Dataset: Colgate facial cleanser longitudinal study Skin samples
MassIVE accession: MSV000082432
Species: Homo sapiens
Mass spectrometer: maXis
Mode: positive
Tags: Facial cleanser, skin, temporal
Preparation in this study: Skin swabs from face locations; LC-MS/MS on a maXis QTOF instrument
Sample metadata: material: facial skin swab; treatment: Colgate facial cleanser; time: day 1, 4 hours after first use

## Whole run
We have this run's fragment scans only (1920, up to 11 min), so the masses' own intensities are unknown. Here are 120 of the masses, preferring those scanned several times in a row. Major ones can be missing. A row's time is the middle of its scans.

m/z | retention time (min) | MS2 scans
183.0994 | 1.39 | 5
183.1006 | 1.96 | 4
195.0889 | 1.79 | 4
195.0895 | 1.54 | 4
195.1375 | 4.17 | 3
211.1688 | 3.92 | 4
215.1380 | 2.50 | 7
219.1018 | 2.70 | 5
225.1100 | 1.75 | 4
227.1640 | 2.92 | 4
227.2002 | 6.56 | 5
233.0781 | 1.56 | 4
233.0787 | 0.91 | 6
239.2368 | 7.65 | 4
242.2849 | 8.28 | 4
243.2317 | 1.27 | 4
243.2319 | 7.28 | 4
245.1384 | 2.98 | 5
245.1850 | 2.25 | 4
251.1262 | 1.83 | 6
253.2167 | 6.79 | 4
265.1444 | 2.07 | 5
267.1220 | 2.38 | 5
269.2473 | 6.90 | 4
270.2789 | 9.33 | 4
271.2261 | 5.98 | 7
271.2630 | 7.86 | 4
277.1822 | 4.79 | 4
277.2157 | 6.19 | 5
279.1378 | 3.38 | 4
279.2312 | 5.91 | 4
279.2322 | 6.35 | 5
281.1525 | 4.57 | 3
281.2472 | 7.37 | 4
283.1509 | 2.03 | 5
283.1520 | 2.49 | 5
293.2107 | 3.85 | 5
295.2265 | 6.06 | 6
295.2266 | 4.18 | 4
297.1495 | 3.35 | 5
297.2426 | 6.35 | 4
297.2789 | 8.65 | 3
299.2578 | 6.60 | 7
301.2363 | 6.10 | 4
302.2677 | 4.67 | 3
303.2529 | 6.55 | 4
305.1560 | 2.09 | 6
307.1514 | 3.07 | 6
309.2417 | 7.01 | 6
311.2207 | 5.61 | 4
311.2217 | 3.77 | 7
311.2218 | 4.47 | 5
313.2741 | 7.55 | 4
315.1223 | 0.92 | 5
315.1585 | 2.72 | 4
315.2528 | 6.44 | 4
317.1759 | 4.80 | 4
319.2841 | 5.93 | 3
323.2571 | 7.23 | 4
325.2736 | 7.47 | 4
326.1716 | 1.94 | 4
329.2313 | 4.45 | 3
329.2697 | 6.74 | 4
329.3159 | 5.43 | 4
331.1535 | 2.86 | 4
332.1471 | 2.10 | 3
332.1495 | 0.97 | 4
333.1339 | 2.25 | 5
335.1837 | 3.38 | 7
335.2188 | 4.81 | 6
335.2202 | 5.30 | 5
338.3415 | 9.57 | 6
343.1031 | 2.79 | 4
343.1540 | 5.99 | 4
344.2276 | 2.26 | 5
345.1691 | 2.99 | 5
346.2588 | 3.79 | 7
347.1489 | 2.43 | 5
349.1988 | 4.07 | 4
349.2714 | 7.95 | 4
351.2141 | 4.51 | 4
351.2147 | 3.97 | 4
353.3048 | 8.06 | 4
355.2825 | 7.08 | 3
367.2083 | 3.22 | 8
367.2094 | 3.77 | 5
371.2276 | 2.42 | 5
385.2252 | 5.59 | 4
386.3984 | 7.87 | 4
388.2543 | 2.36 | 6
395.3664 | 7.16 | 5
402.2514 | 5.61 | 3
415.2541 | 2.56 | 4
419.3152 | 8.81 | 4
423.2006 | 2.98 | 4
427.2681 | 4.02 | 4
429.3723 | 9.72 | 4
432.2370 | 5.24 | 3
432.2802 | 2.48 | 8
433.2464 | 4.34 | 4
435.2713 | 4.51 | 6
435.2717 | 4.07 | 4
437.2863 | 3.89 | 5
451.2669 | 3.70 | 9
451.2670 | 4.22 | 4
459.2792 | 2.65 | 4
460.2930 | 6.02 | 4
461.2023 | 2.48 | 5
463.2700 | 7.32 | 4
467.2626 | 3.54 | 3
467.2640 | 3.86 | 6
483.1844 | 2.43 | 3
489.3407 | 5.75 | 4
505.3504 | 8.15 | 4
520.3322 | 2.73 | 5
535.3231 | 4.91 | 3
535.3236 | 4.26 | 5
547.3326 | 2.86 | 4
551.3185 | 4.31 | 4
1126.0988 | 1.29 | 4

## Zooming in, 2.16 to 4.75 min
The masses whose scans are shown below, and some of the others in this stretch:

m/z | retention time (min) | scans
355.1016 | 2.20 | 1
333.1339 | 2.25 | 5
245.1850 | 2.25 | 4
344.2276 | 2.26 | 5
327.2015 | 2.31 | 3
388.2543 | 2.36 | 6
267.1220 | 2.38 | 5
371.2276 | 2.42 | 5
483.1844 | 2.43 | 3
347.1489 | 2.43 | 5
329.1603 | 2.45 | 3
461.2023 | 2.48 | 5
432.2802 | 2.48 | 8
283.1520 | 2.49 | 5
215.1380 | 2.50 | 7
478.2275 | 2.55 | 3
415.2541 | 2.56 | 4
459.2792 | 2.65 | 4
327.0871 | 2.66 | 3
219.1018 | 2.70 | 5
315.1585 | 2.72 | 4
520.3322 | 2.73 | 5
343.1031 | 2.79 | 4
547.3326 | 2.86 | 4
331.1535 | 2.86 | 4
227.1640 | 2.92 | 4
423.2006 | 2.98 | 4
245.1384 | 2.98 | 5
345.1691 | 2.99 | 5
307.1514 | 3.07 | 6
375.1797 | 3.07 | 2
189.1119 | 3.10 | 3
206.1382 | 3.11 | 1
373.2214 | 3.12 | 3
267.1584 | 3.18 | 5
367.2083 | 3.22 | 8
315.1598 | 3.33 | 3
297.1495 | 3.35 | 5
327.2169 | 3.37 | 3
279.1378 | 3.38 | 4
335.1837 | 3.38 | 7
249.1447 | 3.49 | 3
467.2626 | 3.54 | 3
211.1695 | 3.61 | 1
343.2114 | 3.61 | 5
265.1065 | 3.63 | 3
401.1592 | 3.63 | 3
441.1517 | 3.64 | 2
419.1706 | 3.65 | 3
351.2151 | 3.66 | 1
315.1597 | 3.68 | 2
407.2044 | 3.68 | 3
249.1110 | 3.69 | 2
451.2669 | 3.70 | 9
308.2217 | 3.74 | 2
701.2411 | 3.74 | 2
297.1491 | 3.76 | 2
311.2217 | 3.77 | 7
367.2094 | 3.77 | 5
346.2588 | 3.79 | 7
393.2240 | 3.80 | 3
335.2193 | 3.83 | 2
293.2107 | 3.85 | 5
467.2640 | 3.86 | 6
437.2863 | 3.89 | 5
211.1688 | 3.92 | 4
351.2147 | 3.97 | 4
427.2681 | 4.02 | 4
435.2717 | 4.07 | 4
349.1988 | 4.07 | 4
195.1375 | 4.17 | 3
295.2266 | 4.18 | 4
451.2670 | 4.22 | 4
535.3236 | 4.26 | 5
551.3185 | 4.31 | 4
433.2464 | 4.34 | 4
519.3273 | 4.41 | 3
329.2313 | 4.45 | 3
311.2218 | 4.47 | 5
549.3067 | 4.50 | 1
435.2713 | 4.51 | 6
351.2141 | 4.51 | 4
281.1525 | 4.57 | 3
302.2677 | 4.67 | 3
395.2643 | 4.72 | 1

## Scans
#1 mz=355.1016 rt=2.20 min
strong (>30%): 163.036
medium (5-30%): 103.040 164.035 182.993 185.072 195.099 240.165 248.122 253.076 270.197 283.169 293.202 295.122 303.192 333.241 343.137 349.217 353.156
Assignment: Ion C16H19O9+, likely [M+H]+ of C16H18O9; structure open. Much of the strong signal is not assigned to this ion.

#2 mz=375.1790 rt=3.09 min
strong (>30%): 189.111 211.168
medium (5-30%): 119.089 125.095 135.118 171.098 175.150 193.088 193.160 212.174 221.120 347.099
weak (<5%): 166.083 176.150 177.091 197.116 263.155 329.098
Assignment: Ion C21H27O6+, likely [M+H]+ of C21H26O6; structure open. This scan alone may not settle the call. Estimated probability 0.78.
Annotated peaks:
211.168: C13H23O2+
197.116: C11H17O3+
189.111: C9H17O4+
125.095: C8H13O+

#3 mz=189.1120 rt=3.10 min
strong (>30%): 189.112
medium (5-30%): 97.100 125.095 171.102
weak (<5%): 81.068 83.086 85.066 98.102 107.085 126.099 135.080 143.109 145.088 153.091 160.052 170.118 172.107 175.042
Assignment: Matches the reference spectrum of Azelaic acid. Formula C9H16O4, ion [M+H]+, structure O=C(O)CCCCCCCC(=O)O.
Annotated peaks:
189.112: C9H17O4+ precursor
171.102: C9H15O3+ (loss of H2O)
153.091: C9H13O2+ (loss of 2 H2O)
135.080: C9H11O+ (loss of 3 H2O)
125.095: C8H13O+ (loss of CH2O2 + H2O)
107.085: C8H11+
97.100: C7H13+ (loss of C2H4O4)

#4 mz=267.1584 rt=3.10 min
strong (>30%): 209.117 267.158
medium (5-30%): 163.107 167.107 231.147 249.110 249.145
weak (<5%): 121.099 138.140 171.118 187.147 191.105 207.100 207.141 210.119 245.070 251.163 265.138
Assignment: Ion C15H23O4+, likely [M+H]+ of C15H22O4; structure open. Estimated probability 0.78.
Ranked candidates for C15H22O4 [M+H]+:
CC1=COC2OC3(C)CCC4C(C)CCC1C24OO3: 34%
CC1COC(=O)C2C1CCC1(C)C(O)CCC(=O)C21: 5%
not listed: 61%
Annotated peaks:
267.158: C15H23O4+ precursor
249.145: C15H21O3+ (loss of H2O)
209.117: C12H17O3+ (loss of C3H6O)
207.100: C12H15O3+ (loss of C3H8O)
191.105: C12H15O2+ (loss of C3H8O2)
187.147: C14H19+ (loss of CH4O4)
167.107: C10H15O2+
121.099: C9H13+

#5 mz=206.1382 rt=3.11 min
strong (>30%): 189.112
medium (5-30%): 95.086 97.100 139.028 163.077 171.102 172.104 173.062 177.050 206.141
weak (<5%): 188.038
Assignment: Comes out with scan 3, and the two masses fit one molecule, C9H16O4, as [M+H]+ there and [M+NH4]+ here. [M+NH4]+ of C9H16O4, probably Azelaic acid, O=C(O)CCCCCCCC(=O)O. Estimated probability 0.81. Class: Fatty Acyls.
Ranked candidates for C9H16O4 [M+NH4]+:
Azelaic acid, O=C(O)CCCCCCCC(=O)O: 81%
not listed: 19%
Annotated peaks:
189.112: C9H17O4+ (loss of NH3)
171.102: C9H15O3+ (loss of H2O + NH3)
97.100: C7H13+
95.086: C7H11+

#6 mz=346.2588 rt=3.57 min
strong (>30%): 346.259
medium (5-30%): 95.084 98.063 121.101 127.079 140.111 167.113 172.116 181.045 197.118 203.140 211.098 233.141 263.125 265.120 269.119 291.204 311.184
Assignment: Tentative composition C18H36NO5+. This scan alone may not settle the call. Much of the strong signal is not assigned to this ion.

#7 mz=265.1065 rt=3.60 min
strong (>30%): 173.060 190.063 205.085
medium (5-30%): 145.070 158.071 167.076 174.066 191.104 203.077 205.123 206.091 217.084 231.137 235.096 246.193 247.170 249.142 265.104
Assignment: Composition C14H17O5+; not identified further. This scan alone may not settle the call. Estimated probability 0.92.
Annotated peaks:
265.104: C14H17O5+ precursor
235.096: C13H15O4+ (loss of CH2O)
217.084: C13H13O3+ (loss of CH4O2)
205.085: C12H13O3+ (loss of C2H4O2)
173.060: C11H9O2+ (loss of C3H8O3)

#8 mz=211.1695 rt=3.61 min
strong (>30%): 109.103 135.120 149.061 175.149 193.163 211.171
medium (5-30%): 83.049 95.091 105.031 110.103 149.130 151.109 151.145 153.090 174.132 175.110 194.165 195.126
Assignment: Losses from the precursor: 2 H2O to 175.149.

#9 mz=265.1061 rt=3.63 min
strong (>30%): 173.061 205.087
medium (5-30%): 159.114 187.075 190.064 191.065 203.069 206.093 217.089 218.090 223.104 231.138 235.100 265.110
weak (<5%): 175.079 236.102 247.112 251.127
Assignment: Composition C14H17O5+; not identified further. This scan alone may not settle the call.

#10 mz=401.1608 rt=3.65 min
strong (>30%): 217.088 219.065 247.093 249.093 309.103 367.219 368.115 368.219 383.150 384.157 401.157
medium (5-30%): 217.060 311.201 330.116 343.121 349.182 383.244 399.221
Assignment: Composition C22H25O7+; not identified further. This scan alone may not settle the call. Much of the strong signal is not assigned to this ion.

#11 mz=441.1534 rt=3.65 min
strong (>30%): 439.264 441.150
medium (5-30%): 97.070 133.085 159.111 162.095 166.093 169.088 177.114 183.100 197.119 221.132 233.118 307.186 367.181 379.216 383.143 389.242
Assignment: Tentative composition C22H26NaO8+. This scan alone may not settle the call.

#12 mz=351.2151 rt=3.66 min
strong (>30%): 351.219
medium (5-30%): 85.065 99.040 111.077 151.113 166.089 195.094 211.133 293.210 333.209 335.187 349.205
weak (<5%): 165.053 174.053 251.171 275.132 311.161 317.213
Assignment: Small ions: 85.065 C5H9O+.

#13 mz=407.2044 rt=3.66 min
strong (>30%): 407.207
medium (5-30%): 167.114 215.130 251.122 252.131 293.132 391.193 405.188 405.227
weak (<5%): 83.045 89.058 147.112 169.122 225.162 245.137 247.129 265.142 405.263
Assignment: Tentative composition C22H31O7+. This scan alone may not settle the call.

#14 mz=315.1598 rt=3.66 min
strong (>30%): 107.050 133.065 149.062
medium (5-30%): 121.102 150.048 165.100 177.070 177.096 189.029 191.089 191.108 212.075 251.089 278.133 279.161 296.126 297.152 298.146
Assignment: Ion C19H23O4+, likely [M+H]+ of C19H22O4; structure open. Estimated probability 0.82.
Annotated peaks:
133.065: C9H9O+
121.102: C9H13+
107.050: C7H7O+

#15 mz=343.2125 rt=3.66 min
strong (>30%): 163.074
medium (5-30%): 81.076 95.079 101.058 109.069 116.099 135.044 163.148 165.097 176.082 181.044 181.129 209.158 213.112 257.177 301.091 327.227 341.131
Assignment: Losses from the precursor: C6H12O6 to 163.148. Small ions: 163.148 C12H19+. Formula candidates: C19H27N4O2+ 0.08.

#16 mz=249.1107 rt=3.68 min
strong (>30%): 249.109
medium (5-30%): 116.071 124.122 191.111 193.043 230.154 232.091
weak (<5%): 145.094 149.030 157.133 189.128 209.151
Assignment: Tentative composition C12H18NaO4+. This scan alone may not settle the call.

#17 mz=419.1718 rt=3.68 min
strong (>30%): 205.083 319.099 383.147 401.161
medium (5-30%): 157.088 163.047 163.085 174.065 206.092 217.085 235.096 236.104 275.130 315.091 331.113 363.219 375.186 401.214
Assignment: Tentatively syringaresinol, COc1cc(C2OCC3C(c4cc(OC)c(O)c(OC)c4)OCC23)cc(OC)c1O or a related isomer (C22H26O8, [M+H]+). Estimated probability 0.52.
Ranked candidates for C22H26O8 [M+H]+:
syringaresinol, COc1cc(C2OCC3C(c4cc(OC)c(O)c(OC)c4)OCC23)cc(OC)c1O: 24%
not listed: 76%
Annotated peaks:
401.161: C22H25O7+ (loss of H2O)
383.147: C22H23O6+ (loss of 2 H2O)
331.113: C18H19O6+ (loss of C4H8O2)
235.096: C13H15O4+
217.085: C13H13O3+
205.083: C12H13O3+

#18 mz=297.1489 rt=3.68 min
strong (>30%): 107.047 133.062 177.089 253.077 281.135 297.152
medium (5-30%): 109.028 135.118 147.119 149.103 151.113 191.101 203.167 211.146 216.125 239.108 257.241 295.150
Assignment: No annotation.

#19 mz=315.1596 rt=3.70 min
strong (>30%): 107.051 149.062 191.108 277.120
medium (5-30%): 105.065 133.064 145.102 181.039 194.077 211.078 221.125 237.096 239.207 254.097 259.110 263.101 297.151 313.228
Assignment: Tentative composition C19H23O4+. Much of the strong signal is not assigned to this ion.

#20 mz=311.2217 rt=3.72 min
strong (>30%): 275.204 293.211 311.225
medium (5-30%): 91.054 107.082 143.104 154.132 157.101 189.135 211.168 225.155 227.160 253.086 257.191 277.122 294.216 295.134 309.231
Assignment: Losses from the precursor: H2O to 293.211. Small ions: 91.054 C7H7+.

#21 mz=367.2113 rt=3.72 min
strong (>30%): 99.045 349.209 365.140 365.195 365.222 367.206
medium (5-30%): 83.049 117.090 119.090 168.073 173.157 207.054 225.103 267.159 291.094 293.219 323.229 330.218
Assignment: Tentative composition C20H31O6+. This scan alone may not settle the call.

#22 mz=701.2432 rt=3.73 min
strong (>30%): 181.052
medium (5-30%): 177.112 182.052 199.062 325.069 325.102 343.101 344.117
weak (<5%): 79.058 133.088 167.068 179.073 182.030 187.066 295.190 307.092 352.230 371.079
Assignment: Tentative composition C35H41O15+. This scan alone may not settle the call. Much of the strong signal is not assigned to this ion.

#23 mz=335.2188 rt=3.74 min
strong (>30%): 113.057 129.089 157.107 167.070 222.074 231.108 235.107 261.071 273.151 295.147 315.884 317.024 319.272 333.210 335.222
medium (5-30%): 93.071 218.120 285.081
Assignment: Tentative composition C20H31O4+. This scan alone may not settle the call. Much of the strong signal is not assigned to this ion.

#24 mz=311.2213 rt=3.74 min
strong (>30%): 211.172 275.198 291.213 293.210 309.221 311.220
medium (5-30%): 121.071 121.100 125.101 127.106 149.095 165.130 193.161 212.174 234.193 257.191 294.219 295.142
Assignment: Ion C18H31O4+, likely [M+H]+ of C18H30O4; structure open.

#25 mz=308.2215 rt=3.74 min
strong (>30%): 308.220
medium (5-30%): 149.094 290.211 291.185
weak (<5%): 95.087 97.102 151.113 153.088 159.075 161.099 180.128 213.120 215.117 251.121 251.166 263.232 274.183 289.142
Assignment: Ion C18H30NO3+, likely [M+H]+ of C18H29NO3; structure open.

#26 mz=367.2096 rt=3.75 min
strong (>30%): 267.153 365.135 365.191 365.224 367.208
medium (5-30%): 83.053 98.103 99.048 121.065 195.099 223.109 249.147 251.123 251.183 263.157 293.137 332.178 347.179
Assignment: Tentative composition C18H32NaO6+. This scan alone may not settle the call.

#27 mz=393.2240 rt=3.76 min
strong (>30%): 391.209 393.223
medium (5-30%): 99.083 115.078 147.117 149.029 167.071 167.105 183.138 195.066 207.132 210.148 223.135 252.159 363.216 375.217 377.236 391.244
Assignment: Tentative composition C20H34NaO6+. This scan alone may not settle the call.

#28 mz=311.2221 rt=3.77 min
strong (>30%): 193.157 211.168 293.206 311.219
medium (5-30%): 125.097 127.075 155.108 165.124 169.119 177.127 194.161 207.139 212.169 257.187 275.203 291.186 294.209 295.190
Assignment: Ion C18H31O4+, likely [M+H]+ of C18H30O4; structure open. This scan alone may not settle the call. Estimated probability 0.77.
Annotated peaks:
311.219: C18H31O4+ precursor
295.190: C17H27O4+ (loss of CH4)
257.187: C18H25O+ (loss of 3 H2O)
211.168: C13H23O2+
193.157: C13H21O+
177.127: C12H17O+
127.075: C7H11O2+

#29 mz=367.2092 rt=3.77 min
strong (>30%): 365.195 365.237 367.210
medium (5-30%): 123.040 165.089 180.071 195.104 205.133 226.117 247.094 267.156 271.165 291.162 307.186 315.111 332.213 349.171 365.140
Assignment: Tentative composition C20H31O6+. This scan alone may not settle the call. Much of the strong signal is not assigned to this ion.

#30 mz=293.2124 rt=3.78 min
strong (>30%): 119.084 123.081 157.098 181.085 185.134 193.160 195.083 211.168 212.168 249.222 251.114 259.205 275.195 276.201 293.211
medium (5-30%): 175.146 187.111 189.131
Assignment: Elutes with scan 24, and the two masses fit one molecule, C18H30O4, as [M+H]+ there and [M+H-H2O]+ here. The ion is then C18H29O3+.

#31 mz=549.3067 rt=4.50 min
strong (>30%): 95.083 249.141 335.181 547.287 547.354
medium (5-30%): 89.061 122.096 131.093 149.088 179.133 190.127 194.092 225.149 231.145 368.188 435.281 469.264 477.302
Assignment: Small ions: 122.096 C8H12N+.

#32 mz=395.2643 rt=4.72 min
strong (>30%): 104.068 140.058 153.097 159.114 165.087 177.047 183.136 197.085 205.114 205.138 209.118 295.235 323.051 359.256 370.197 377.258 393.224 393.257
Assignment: Tentative composition C20H35N4O4+.

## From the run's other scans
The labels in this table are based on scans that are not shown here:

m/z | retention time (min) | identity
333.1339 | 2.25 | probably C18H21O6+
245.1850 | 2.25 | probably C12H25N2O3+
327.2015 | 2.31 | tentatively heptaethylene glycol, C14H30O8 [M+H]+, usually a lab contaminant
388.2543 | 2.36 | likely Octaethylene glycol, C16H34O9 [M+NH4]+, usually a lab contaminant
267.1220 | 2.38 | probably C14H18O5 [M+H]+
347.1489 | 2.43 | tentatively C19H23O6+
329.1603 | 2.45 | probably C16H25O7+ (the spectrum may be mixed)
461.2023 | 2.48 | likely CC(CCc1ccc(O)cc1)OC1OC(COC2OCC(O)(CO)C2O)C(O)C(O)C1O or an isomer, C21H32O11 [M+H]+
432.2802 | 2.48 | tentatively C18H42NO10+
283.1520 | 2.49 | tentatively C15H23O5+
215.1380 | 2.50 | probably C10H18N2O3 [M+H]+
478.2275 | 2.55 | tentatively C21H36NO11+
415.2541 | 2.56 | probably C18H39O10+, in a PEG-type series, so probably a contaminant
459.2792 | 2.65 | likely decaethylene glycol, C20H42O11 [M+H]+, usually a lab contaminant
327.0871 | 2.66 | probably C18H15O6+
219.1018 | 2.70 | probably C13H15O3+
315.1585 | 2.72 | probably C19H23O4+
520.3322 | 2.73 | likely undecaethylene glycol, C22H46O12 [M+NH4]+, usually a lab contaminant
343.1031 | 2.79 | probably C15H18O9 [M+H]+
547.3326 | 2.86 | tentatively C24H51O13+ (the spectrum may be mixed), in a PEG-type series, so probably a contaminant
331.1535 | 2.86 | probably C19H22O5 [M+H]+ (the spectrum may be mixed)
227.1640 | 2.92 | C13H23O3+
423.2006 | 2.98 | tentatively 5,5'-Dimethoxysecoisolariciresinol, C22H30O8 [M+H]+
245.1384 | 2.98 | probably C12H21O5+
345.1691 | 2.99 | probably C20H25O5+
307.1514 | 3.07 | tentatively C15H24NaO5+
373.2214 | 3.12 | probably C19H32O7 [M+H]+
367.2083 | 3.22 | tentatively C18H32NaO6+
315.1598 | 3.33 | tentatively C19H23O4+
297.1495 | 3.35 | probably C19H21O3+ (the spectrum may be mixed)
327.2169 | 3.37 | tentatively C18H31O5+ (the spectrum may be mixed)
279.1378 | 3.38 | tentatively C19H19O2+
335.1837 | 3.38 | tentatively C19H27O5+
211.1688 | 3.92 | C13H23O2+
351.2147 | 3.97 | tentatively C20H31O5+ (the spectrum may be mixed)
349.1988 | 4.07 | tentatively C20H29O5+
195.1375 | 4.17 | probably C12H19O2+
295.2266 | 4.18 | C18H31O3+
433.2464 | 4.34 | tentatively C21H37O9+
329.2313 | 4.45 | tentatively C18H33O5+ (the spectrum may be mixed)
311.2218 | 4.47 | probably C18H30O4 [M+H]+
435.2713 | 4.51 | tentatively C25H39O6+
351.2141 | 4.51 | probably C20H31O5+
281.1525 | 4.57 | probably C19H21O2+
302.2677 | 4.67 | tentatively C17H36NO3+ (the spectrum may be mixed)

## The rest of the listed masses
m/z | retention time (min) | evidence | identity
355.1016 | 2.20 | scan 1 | probably C16H18O9 [M+H]+ (the spectrum may be mixed)
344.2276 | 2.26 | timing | probably [M+NH4]+ of the molecule that gives 327.2015 (tentatively heptaethylene glycol), usually a lab contaminant
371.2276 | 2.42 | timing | probably [M+H]+ of the molecule that gives 388.2543 (likely Octaethylene glycol), usually a lab contaminant
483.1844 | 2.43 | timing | probably [M+Na]+ of the molecule that gives 461.2023 (C21H32O11)
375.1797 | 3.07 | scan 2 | probably C21H26O6 [M+H]+
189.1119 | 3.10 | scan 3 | putatively Azelaic acid, C9H16O4 [M+H]+
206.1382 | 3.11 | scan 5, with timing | probably [M+NH4]+ of the molecule that gives 189.1119 (putatively Azelaic acid)
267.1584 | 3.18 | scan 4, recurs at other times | probably C15H22O4 [M+H]+ (perhaps background, or a peak's tail)
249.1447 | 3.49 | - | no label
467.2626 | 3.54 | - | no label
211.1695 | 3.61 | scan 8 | no label
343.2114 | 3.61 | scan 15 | no label
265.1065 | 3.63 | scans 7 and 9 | probably C14H17O5+
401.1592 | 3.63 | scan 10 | probably C22H25O7+ (the spectrum may be mixed)
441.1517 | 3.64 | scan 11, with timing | probably [M+Na]+ of the molecule that gives 419.1706 (tentatively syringaresinol or an isomer)
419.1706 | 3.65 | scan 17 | tentatively syringaresinol or an isomer, C22H26O8 [M+H]+
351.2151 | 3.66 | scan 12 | no label
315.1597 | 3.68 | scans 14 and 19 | probably C19H22O4 [M+H]+
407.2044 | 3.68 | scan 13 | tentatively C22H31O7+
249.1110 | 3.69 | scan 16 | tentatively C12H18NaO4+
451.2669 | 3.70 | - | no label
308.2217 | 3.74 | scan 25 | probably C18H29NO3 [M+H]+
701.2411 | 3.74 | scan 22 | tentatively C35H41O15+ (the spectrum may be mixed)
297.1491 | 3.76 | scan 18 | no label
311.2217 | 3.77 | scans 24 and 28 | probably C18H30O4 [M+H]+
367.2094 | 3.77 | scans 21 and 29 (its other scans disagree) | tentatively C20H31O6+
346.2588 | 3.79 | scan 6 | tentatively C18H36NO5+ (the spectrum may be mixed)
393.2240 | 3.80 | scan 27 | tentatively C20H34NaO6+
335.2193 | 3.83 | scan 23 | tentatively C20H31O4+ (the spectrum may be mixed)
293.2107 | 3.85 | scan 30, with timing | probably [M+H-H2O]+ of the molecule that gives 311.2217 (C18H30O4)
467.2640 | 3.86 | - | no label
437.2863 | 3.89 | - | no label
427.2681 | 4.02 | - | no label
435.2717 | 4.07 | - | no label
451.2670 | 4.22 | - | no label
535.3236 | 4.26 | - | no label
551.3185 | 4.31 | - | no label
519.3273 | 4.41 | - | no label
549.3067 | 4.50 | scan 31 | no label
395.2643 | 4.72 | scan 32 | tentatively C20H35N4O4+

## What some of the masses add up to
- At 2.31 min, 2 masses probably come from one molecule, tentatively heptaethylene glycol (C14H30O8), usually a lab contaminant: 327.2015 [M+H]+ and 344.2276 [M+NH4]+.
- At 2.36 min, 2 masses probably come from one molecule, likely Octaethylene glycol (C16H34O9), usually a lab contaminant: 388.2543 [M+NH4]+ and 371.2276 [M+H]+.
- At 2.48 min, 2 masses probably come from one molecule, likely CC(CCc1ccc(O)cc1)OC1OC(COC2OCC(O)(CO)C2O)C(O)C(O)C1O or an isomer (C21H32O11): 461.2023 [M+H]+ and 483.1844 [M+Na]+.
- At 3.10 min, 2 masses probably come from one molecule, putatively Azelaic acid (C9H16O4): 189.1119 [M+H]+ and 206.1382 [M+NH4]+.
- At 3.65 min, 2 masses probably come from one molecule, tentatively syringaresinol or an isomer (C22H26O8): 419.1706 [M+H]+ and 441.1517 [M+Na]+.
- At 3.77 min, 2 masses probably come from one molecule, C18H30O4: 311.2217 [M+H]+ and 293.2107 [M+H-H2O]+.